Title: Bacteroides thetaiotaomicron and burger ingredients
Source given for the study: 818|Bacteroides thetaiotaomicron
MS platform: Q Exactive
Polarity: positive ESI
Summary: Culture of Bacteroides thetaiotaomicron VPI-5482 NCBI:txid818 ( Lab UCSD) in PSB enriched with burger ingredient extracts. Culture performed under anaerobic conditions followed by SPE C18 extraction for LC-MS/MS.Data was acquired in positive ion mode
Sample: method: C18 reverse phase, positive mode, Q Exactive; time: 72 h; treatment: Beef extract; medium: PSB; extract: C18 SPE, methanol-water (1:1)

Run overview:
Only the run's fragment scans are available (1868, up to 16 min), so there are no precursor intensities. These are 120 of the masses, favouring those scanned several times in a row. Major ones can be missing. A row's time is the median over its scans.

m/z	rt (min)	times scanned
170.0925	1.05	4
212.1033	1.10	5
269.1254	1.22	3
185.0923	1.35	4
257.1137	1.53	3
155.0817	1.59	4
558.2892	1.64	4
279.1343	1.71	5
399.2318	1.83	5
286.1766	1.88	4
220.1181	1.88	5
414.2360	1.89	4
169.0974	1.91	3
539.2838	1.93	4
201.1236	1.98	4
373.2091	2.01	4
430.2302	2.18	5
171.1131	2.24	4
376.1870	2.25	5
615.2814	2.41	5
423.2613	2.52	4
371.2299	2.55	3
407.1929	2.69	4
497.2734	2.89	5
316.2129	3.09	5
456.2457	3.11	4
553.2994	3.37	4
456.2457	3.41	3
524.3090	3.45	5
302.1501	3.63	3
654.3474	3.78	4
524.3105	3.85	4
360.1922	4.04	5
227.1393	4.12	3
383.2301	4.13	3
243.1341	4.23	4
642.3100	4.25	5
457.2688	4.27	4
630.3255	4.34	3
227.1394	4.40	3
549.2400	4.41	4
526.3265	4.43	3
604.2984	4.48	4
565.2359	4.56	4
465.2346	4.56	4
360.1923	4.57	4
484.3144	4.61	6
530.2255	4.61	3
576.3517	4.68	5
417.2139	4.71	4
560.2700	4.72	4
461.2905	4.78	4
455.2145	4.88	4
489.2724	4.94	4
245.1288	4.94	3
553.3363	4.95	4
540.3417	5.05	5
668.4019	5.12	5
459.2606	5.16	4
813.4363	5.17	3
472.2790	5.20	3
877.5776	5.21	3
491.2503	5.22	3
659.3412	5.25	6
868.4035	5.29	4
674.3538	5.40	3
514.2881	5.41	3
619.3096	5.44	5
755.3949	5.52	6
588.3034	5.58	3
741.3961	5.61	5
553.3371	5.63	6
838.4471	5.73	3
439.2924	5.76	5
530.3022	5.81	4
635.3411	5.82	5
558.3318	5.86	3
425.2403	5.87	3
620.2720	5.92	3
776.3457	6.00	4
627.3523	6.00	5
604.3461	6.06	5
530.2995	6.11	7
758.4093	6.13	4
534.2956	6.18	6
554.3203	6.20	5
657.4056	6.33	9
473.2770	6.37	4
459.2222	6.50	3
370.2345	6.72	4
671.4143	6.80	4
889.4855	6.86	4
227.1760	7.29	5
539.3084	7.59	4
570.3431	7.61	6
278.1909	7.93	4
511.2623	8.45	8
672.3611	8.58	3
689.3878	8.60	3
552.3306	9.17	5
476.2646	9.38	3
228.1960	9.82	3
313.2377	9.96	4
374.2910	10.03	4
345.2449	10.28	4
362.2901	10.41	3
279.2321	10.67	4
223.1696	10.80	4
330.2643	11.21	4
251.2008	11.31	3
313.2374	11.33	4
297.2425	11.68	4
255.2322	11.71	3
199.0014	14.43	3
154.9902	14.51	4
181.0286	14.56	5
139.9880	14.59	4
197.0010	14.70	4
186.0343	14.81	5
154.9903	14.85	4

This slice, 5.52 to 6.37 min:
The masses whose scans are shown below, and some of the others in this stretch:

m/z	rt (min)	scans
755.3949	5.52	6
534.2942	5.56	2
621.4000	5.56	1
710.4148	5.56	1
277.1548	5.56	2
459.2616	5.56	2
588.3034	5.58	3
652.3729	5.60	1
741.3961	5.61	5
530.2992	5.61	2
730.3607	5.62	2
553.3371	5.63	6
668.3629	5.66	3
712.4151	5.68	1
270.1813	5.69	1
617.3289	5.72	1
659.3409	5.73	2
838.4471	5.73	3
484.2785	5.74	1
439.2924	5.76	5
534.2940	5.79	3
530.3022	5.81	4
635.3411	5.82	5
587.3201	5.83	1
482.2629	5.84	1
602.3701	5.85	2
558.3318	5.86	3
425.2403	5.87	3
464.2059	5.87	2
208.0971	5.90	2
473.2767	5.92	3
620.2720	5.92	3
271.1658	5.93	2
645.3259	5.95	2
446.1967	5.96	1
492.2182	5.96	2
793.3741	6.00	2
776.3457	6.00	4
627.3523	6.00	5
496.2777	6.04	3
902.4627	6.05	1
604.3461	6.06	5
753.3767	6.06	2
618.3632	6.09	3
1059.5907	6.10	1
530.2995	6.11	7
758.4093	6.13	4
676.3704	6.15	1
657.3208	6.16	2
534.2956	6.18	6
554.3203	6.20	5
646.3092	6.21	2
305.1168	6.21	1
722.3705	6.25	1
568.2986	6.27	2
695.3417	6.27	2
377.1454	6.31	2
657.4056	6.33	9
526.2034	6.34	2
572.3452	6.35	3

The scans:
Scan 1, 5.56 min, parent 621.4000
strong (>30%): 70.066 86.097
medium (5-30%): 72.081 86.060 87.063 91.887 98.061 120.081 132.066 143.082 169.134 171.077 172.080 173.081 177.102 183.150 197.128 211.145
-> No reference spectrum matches. No confident formula. Fragments with one fitting formula: 171.077 C7H11N2O3+, 169.134 C9H17N2O+, 143.082 C6H11N2O2+, 132.066 C5H10NO3+, 120.081 C8H10N+, 98.061 C5H8NO+, 86.097 C5H12N+, 86.060 C4H8NO+, 72.081 C4H10N+, 70.066 C4H8N+.

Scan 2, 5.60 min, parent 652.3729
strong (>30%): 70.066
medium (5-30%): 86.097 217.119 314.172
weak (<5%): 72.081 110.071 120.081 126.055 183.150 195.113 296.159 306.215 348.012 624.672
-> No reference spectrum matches. No confident formula. Fragments with one fitting formula: 86.097 C5H12N+, 70.066 C4H8N+.

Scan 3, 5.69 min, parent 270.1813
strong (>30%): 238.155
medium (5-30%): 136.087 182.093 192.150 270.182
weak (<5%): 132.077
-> Tentative composition C13H24N3O3+. This scan alone may not settle the call.
Assigned peaks: 270.182 = C13H24N3O3+ (precursor) | 238.155 = C12H20N3O2+ (loss of CH4O) | 192.150 = C11H18N3+ (loss of C2H6O3) | 182.093 = C8H12N3O2+ (loss of C5H12O) | 136.087 = C7H10N3+

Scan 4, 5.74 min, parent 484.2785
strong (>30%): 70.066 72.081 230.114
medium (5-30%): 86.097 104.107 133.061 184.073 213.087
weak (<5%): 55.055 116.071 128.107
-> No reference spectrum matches. No confident formula. Fragments with one fitting formula: 104.107 C5H14NO+, 86.097 C5H12N+, 72.081 C4H10N+, 70.066 C4H8N+.

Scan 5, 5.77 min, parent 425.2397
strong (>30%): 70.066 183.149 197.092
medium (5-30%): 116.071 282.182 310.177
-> Ion C20H33N4O6+, likely [M+H]+ of C20H32N4O6; structure open.
Assigned peaks: 310.177 = C15H24N3O4+ | 282.182 = C14H24N3O3+ | 197.092 = C9H13N2O3+ | 183.149 = C10H19N2O+ | 116.071 = C5H10NO2+ | 70.066 = C4H8N+
Ranked candidates for C20H32N4O6 [M+H]+: CCC(C)C(NC(=O)C1CCCN1C(=O)CNC(C)=O)C(=O)N1CCCC1C(=O)O (in silico): 13% | other: 87%

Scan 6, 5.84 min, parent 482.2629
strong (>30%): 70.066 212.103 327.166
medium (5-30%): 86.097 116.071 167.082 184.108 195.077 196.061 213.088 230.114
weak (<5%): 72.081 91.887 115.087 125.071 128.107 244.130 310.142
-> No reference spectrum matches. No confident formula. Fragments with one fitting formula: 167.082 C8H11N2O2+, 116.071 C5H10NO2+, 86.097 C5H12N+, 70.066 C4H8N+.

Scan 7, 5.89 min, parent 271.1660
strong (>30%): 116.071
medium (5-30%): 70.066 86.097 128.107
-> Ion C13H23N2O4+, likely [M+H]+ of C13H22N2O4; structure open. Likely class: Carboxylic acids and derivatives.
Assigned peaks: 128.107 = C7H14NO+ | 116.071 = C5H10NO2+ | 86.097 = C5H12N+ | 70.066 = C4H8N+
Ranked candidates for C13H22N2O4 [M+H]+: CC(=O)NC(CC(C)C)C(=O)N1CCCC1C(=O)O: 10% | CCC(C)C(NC(C)=O)C(=O)N1CCCC1C(=O)O (in silico): 7% | other: 83%

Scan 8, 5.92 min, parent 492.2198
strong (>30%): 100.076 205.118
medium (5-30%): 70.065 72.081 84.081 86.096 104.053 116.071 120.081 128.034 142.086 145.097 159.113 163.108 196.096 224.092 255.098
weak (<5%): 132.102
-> Ion C20H34N3O11+, likely [M+H]+ of C20H33N3O11; structure open. Likely class: Carboxylic acids and derivatives.
Assigned peaks: 255.098 = C11H15N2O5+ | 224.092 = C11H14NO4+ | 205.118 = C8H17N2O4+ | 196.096 = C10H14NO3+ | 163.108 = C6H15N2O3+ | 159.113 = C7H15N2O2+ | 145.097 = C6H13N2O2+ | 142.086 = C7H12NO2+ | 132.102 = C6H14NO2+ | 128.034 = C5H6NO3+ | 120.081 = C8H10N+ | 116.071 = C5H10NO2+ | 100.076 = C5H10NO+ | 86.096 = C5H12N+ | 84.081 = C5H10N+ | 72.081 = C4H10N+ | 70.065 = C4H8N+
Ranked candidates for C20H33N3O11 [M+H]+: CC(=O)N(O)CCCCC(NC(=O)CC(O)(CC(=O)NC(CC(C)C)C(=O)O)C(=O)O)C(=O)O (in silico): 6% | CC(=O)N(O)CCCCC(NC(=O)CC(O)(CC(=O)O)C(=O)NC(CC(C)C)C(=O)O)C(=O)O (in silico): 4% | other: 90%

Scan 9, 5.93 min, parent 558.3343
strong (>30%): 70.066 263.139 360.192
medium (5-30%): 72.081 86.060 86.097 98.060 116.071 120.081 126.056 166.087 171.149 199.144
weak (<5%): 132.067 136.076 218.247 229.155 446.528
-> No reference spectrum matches. No confident formula. Fragments with one fitting formula: 171.149 C9H19N2O+, 166.087 C9H12NO2+, 126.056 C6H8NO2+, 120.081 C8H10N+, 116.071 C5H10NO2+, 98.060 C5H8NO+, 86.097 C5H12N+, 86.060 C4H8NO+, 72.081 C4H10N+, 70.066 C4H8N+.

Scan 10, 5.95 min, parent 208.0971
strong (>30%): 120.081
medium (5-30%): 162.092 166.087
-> [M+H]+, C11H13NO3, CC(=O)NC(Cc1ccccc1)C(=O)O, N-acetylphenylalanine [level 2]. Belongs to Organic acids and derivatives > Carboxylic acids and derivatives.
Assigned peaks: 166.087 = C9H12NO2+ (loss of C2H2O) | 162.092 = C10H12NO+ (loss of CH2O2) | 120.081 = C8H10N+ phenylalanine immonium

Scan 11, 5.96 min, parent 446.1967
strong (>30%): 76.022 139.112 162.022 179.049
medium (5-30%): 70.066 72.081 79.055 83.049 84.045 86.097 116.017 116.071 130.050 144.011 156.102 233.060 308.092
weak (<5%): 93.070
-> Ion C19H32N3O7S+, likely [M+H]+ of C19H31N3O7S; structure open.
Assigned peaks: 308.092 = C10H18N3O6S+ | 162.022 = C5H8NO3S+ | 156.102 = C8H14NO2+ | 144.011 = C5H6NO2S+ | 139.112 = C9H15O+ | 130.050 = C5H8NO3+ | 116.071 = C5H10NO2+ | 116.017 = C4H6NOS+ | 93.070 = C7H9+ | 86.097 = C5H12N+ | 84.045 = C4H6NO+ | 83.049 = C5H7O+ | 79.055 = C6H7+ | 76.022 = C2H6NS+ | 72.081 = C4H10N+ | 70.066 = C4H8N+
Ranked candidates: GSHNA, CCCCCC1OC(O)CC1SCC(NC(=O)CCC(N)C(=O)O)C(=O)NCC(=O)O as [M+H-H2O]+: 6% | CCCCC=CC(CC=O)SCC(NC(=O)CCC(N)C(=O)O)C(=O)NCC(=O)O as [M+H]+: 4% | 4-hydroxynonenal glutathione, CCCCCC(O)C(CC=O)SCC(NC(=O)CCC(N)C(=O)O)C(=O)NCC(=O)O as [M+H-H2O]+: 3% | other: 87%

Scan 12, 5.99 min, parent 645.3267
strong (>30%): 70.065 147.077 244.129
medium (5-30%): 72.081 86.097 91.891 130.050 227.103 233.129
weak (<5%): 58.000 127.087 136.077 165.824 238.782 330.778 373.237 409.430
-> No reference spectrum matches. No confident formula. Fragments with one fitting formula: 147.077 C5H11N2O3+, 130.050 C5H8NO3+, 86.097 C5H12N+, 72.081 C4H10N+, 70.065 C4H8N+.

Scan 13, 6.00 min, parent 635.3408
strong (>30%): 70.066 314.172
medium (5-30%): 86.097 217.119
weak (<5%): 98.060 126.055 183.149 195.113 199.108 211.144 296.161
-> Tentative composition C30H47N6O9+.
Assigned peaks: 314.172 = C14H24N3O5+ | 217.119 = C9H17N2O4+ | 86.097 = C5H12N+ | 70.066 = C4H8N+

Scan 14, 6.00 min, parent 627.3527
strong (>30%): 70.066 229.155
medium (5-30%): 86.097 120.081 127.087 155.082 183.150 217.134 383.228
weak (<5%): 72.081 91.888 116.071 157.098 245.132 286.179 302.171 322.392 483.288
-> [M+H]+ of C32H46N6O7; probably Isoleucine, L-prolyl-phenylalanyl-prolylglycyl-prolyl-, CCC(C)C(NC(=O)C1CCCN1C(=O)CNC(=O)C1CCCN1C(=O)C(Cc1ccccc1)NC(=O)C1CCCN1)C(=O)O or a near isomer. Likely class: Polypeptides.
Assigned peaks: 383.228 = C18H31N4O5+ | 302.171 = C13H24N3O5+ | 245.132 = C19H17+ | 229.155 = C11H21N2O3+ | 217.134 = C13H17N2O+ | 183.150 = C10H19N2O+ | 157.098 = C7H13N2O2+ | 155.082 = C7H11N2O2+ | 127.087 = C6H11N2O+ | 120.081 = C8H10N+ | 86.097 = C5H12N+ | 72.081 = C4H10N+ | 70.066 = C4H8N+

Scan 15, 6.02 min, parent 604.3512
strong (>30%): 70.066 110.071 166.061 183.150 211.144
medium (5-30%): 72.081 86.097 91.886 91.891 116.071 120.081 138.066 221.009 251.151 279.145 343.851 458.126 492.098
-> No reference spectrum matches. No confident formula. Fragments with one fitting formula: 138.066 C6H8N3O+, 120.081 C8H10N+, 116.071 C5H10NO2+, 110.071 C5H8N3+, 86.097 C5H12N+, 72.081 C4H10N+, 70.066 C4H8N+.

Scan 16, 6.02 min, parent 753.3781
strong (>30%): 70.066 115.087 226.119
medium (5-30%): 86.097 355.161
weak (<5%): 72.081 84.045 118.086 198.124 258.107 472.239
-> Tentative composition C33H53N8O12+.
Assigned peaks: 226.119 = C10H16N3O3+ | 115.087 = C5H11N2O+ | 86.097 = C5H12N+ | 70.066 = C4H8N+

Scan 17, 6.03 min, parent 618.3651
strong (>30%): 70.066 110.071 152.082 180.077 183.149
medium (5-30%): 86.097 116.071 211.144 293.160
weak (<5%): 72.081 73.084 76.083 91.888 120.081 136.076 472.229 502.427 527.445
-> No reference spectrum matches. Ranked ion formulas (unconfirmed): C35H48N5O5+ 0.11. Fragments with one fitting formula: 152.082 C7H10N3O+, 116.071 C5H10NO2+, 110.071 C5H8N3+, 86.097 C5H12N+, 70.066 C4H8N+.

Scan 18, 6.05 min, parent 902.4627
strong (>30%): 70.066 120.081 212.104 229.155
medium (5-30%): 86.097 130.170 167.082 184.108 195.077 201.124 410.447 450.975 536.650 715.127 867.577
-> Tentatively CCC(C)C(NC(=O)C1CCCN1C(=O)C(CC(N)=O)NC(=O)C1CCCN1C(=O)C(NC(=O)C(CC(=O)O)NC(=O)C(CO)NC(=O)C(N)Cc1ccccc1)C(C)CC)C(=O)O or a related isomer (C42H63N9O13, [M+H]+). Likely class: Peptidomimetics.
Assigned peaks: 410.447 = C26H56N3+ | 229.155 = C11H21N2O3+ | 212.104 = C9H14N3O3+ | 201.124 = C9H17N2O3+ | 195.077 = C9H11N2O3+ | 184.108 = C8H14N3O2+ | 167.082 = C8H11N2O2+ | 120.081 = C8H10N+ | 86.097 = C5H12N+ | 70.066 = C4H8N+
Ranked candidates for C42H63N9O13 [M+H]+: CCC(C)C(NC(=O)C1CCCN1C(=O)C(CC(N)=O)NC(=O)C1CCCN1C(=O)C(NC(=O)C(CC(=O)O)NC(=O)C(CO)NC(=O)C(N)Cc1ccccc1)C(C)CC)C(=O)O: 28% | CCC(C)C(NC(=O)C(CC(=O)O)NC(=O)C(CO)NC(=O)C(N)Cc1ccccc1)C(=O)N1CCCC1C(=O)NC(CC(N)=O)C(=O)N1CCCC1C(=O)NC(CC(C)C)C(=O)O (in silico): 3% | other: 69%

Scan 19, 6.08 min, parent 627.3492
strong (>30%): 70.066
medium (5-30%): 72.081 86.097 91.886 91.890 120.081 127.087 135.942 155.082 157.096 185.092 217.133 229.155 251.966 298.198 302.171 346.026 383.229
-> Tentatively Isoleucine, L-prolyl-phenylalanyl-prolylglycyl-prolyl-, CCC(C)C(NC(=O)C1CCCN1C(=O)CNC(=O)C1CCCN1C(=O)C(Cc1ccccc1)NC(=O)C1CCCN1)C(=O)O or a related isomer (C32H46N6O7, [M+H]+). Likely class: Polypeptides. This scan alone may not settle the call.
Assigned peaks: 383.229 = C18H31N4O5+ | 302.171 = C13H24N3O5+ | 298.198 = C11H28N3O6+ | 229.155 = C11H21N2O3+ | 217.133 = C13H17N2O+ | 185.092 = C8H13N2O3+ | 155.082 = C7H11N2O2+ | 127.087 = C6H11N2O+ | 120.081 = C8H10N+ | 86.097 = C5H12N+ | 72.081 = C4H10N+ | 70.066 = C4H8N+

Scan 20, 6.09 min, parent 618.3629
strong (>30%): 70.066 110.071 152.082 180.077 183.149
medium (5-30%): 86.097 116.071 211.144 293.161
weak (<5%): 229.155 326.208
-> The ion is C30H48N7O7+. Likely class: Polypeptides.
Assigned peaks: 293.161 = C14H21N4O3+ | 211.144 = C11H19N2O2+ | 183.149 = C10H19N2O+ | 180.077 = C8H10N3O2+ | 152.082 = C7H10N3O+ | 116.071 = C5H10NO2+ | 110.071 = C5H8N3+ | 86.097 = C5H12N+ | 70.066 = C4H8N+

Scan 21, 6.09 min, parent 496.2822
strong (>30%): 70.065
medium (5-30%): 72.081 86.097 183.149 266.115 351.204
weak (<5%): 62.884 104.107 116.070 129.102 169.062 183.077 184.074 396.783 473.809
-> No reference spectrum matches. No confident formula. Fragments with one fitting formula: 86.097 C5H12N+, 72.081 C4H10N+, 70.065 C4H8N+.

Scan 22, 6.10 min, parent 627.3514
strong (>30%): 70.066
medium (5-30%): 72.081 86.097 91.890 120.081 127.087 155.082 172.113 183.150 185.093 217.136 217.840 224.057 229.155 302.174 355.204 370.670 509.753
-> Tentatively Isoleucine, L-prolyl-phenylalanyl-prolylglycyl-prolyl-, CCC(C)C(NC(=O)C1CCCN1C(=O)CNC(=O)C1CCCN1C(=O)C(Cc1ccccc1)NC(=O)C1CCCN1)C(=O)O or a related isomer (C32H46N6O7, [M+H]+). Likely class: Polypeptides. This scan alone may not settle the call.
Assigned peaks: 229.155 = C11H21N2O3+ | 224.057 = C11H6N5O+ | 185.093 = C8H13N2O3+ | 183.150 = C10H19N2O+ | 172.113 = C12H14N+ | 155.082 = C7H11N2O2+ | 127.087 = C6H11N2O+ | 120.081 = C8H10N+ | 86.097 = C5H12N+ | 72.081 = C4H10N+ | 70.066 = C4H8N+

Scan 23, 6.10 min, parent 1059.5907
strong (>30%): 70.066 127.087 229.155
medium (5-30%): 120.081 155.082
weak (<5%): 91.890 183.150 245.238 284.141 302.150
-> The ion is C54H79N10O12+. Likely class: Polypeptides.
Assigned peaks: 302.150 = C16H20N3O3+ | 229.155 = C11H21N2O3+ | 155.082 = C7H11N2O2+ | 127.087 = C6H11N2O+ | 120.081 = C8H10N+ | 70.066 = C4H8N+

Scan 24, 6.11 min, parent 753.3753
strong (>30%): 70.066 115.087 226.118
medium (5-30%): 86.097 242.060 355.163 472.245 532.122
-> Ion C33H53N8O12+, likely [M+H]+ of C33H52N8O12; structure open.
Assigned peaks: 472.245 = C25H34N3O6+ | 226.118 = C10H16N3O3+ | 115.087 = C5H11N2O+ | 86.097 = C5H12N+ | 70.066 = C4H8N+
Ranked candidates for C33H52N8O12 [M+H]+: CC(C)CC(NC(=O)CNC(=O)C1CCC(=O)N1)C(=O)N1CCCC1C(=O)NC(CCC(N)=O)C(=O)NC(CCC(=O)O)C(=O)NC(C(=O)O)C(C)C (in silico): 6% | CCC(C)C(NC(=O)CNC(=O)C1CCC(=O)N1)C(=O)N1CCCC1C(=O)NC(CCC(N)=O)C(=O)NC(CCC(=O)O)C(=O)NC(C(=O)O)C(C)C (in silico): 4% | other: 90%

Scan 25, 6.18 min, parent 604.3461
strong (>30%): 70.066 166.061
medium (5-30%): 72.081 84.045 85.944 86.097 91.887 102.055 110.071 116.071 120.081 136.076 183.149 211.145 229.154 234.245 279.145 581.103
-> Ion C29H46N7O7+, likely [M+H]+ of C29H45N7O7; structure open. This scan alone may not settle the call.
Assigned peaks: 229.154 = C11H21N2O3+ | 211.145 = C11H19N2O2+ | 183.149 = C10H19N2O+ | 166.061 = C7H8N3O2+ | 136.076 = C8H10NO+ | 120.081 = C8H10N+ | 116.071 = C5H10NO2+ | 110.071 = C5H8N3+ | 102.055 = C4H8NO2+ | 86.097 = C5H12N+ | 84.045 = C4H6NO+ | 72.081 = C4H10N+ | 70.066 = C4H8N+

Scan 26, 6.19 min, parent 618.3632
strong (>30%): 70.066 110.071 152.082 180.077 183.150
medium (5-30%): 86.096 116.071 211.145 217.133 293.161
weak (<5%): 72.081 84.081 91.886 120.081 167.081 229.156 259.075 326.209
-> Tentative composition C30H48N7O7+. This scan alone may not settle the call.
Assigned peaks: 293.161 = C14H21N4O3+ | 211.145 = C11H19N2O2+ | 183.150 = C10H19N2O+ | 180.077 = C8H10N3O2+ | 152.082 = C7H10N3O+ | 116.071 = C5H10NO2+ | 110.071 = C5H8N3+ | 86.096 = C5H12N+ | 70.066 = C4H8N+

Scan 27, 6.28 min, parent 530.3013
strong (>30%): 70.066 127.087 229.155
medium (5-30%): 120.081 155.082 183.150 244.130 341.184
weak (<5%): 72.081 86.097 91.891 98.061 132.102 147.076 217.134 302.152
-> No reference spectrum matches. Ranked ion formulas (unconfirmed): C32H40N3O4+ 0.33. Fragments with one fitting formula: 155.082 C7H11N2O2+, 127.087 C6H11N2O+, 120.081 C8H10N+, 70.066 C4H8N+.

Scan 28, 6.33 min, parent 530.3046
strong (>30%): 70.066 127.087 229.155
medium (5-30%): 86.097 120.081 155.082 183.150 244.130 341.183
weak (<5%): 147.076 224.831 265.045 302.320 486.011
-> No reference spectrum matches. No confident formula. Fragments with one fitting formula: 155.082 C7H11N2O2+, 127.087 C6H11N2O+, 120.081 C8H10N+, 86.097 C5H12N+, 70.066 C4H8N+.

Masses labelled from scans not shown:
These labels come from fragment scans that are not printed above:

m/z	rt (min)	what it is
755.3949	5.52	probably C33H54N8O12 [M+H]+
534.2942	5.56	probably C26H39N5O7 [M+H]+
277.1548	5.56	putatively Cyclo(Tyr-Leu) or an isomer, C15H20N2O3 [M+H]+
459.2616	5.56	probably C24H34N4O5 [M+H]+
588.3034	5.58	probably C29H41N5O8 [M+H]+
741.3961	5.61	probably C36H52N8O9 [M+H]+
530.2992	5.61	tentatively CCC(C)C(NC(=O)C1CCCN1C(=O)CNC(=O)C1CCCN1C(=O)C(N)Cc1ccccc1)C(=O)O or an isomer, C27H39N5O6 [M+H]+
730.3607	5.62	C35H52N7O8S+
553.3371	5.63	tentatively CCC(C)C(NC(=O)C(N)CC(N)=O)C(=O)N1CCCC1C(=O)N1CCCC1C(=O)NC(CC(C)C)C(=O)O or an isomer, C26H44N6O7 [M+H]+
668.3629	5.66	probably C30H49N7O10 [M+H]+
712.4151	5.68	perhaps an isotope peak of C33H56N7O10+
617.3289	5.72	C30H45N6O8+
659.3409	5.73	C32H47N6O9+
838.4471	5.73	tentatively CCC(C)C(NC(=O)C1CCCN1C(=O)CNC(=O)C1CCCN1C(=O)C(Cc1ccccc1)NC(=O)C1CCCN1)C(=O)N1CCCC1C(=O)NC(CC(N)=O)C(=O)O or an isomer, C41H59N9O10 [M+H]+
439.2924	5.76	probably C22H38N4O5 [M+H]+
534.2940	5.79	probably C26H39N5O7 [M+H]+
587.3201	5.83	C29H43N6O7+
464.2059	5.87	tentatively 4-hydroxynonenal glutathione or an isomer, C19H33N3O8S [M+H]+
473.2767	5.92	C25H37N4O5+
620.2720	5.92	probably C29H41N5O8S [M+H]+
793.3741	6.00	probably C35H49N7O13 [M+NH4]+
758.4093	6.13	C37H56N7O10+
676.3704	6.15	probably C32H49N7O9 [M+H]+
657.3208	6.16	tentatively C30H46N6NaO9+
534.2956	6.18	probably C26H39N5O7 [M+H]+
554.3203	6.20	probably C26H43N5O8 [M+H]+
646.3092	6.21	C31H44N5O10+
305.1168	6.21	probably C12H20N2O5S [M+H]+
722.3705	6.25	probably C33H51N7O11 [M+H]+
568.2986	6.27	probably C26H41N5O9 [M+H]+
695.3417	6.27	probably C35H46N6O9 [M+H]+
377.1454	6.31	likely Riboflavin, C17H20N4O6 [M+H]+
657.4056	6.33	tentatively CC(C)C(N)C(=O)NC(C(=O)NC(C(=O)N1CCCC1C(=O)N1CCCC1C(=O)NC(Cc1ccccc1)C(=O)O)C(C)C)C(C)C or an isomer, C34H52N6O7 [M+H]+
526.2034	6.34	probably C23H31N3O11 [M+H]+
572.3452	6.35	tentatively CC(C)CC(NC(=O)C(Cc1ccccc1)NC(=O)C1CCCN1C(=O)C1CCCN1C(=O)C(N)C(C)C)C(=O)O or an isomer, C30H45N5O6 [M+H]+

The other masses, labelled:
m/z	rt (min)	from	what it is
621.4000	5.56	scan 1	unassigned
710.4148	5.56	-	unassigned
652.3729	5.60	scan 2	unassigned
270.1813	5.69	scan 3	tentatively C13H24N3O3+
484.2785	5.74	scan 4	unassigned
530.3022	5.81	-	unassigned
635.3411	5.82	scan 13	tentatively C30H47N6O9+
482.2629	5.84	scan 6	unassigned
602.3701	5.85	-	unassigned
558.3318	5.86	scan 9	unassigned
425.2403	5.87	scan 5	probably C20H32N4O6 [M+H]+
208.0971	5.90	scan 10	putatively N-acetylphenylalanine, C11H13NO3 [M+H]+
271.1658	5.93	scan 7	probably C13H22N2O4 [M+H]+
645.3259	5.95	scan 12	unassigned
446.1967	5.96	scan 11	probably C19H31N3O7S [M+H]+
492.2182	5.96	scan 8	probably C20H33N3O11 [M+H]+
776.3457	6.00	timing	probably [M+H]+ of the molecule that gives 793.3741 (C35H49N7O13)
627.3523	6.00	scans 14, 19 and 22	likely Isoleucine, L-prolyl-phenylalanyl-prolylglycyl-prolyl- or an isomer, C32H46N6O7 [M+H]+
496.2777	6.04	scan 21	unassigned
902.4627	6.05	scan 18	tentatively CCC(C)C(NC(=O)C1CCCN1C(=O)C(CC(N)=O)NC(=O)C1CCCN1C(=O)C(NC(=O)C(CC(=O)O)NC(=O)C(CO)NC(=O)C(N)Cc1ccccc1)C(C)CC)C(=O)O or an isomer, C42H63N9O13 [M+H]+
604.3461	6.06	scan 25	probably C29H45N7O7 [M+H]+
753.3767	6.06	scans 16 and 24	probably C33H52N8O12 [M+H]+
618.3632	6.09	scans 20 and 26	C30H48N7O7+
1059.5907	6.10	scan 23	C54H79N10O12+
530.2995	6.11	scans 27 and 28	unassigned

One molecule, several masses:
- At 6.00 min, 2 masses probably come from one molecule, C35H49N7O13: 793.3741 [M+NH4]+ and 776.3457 [M+H]+.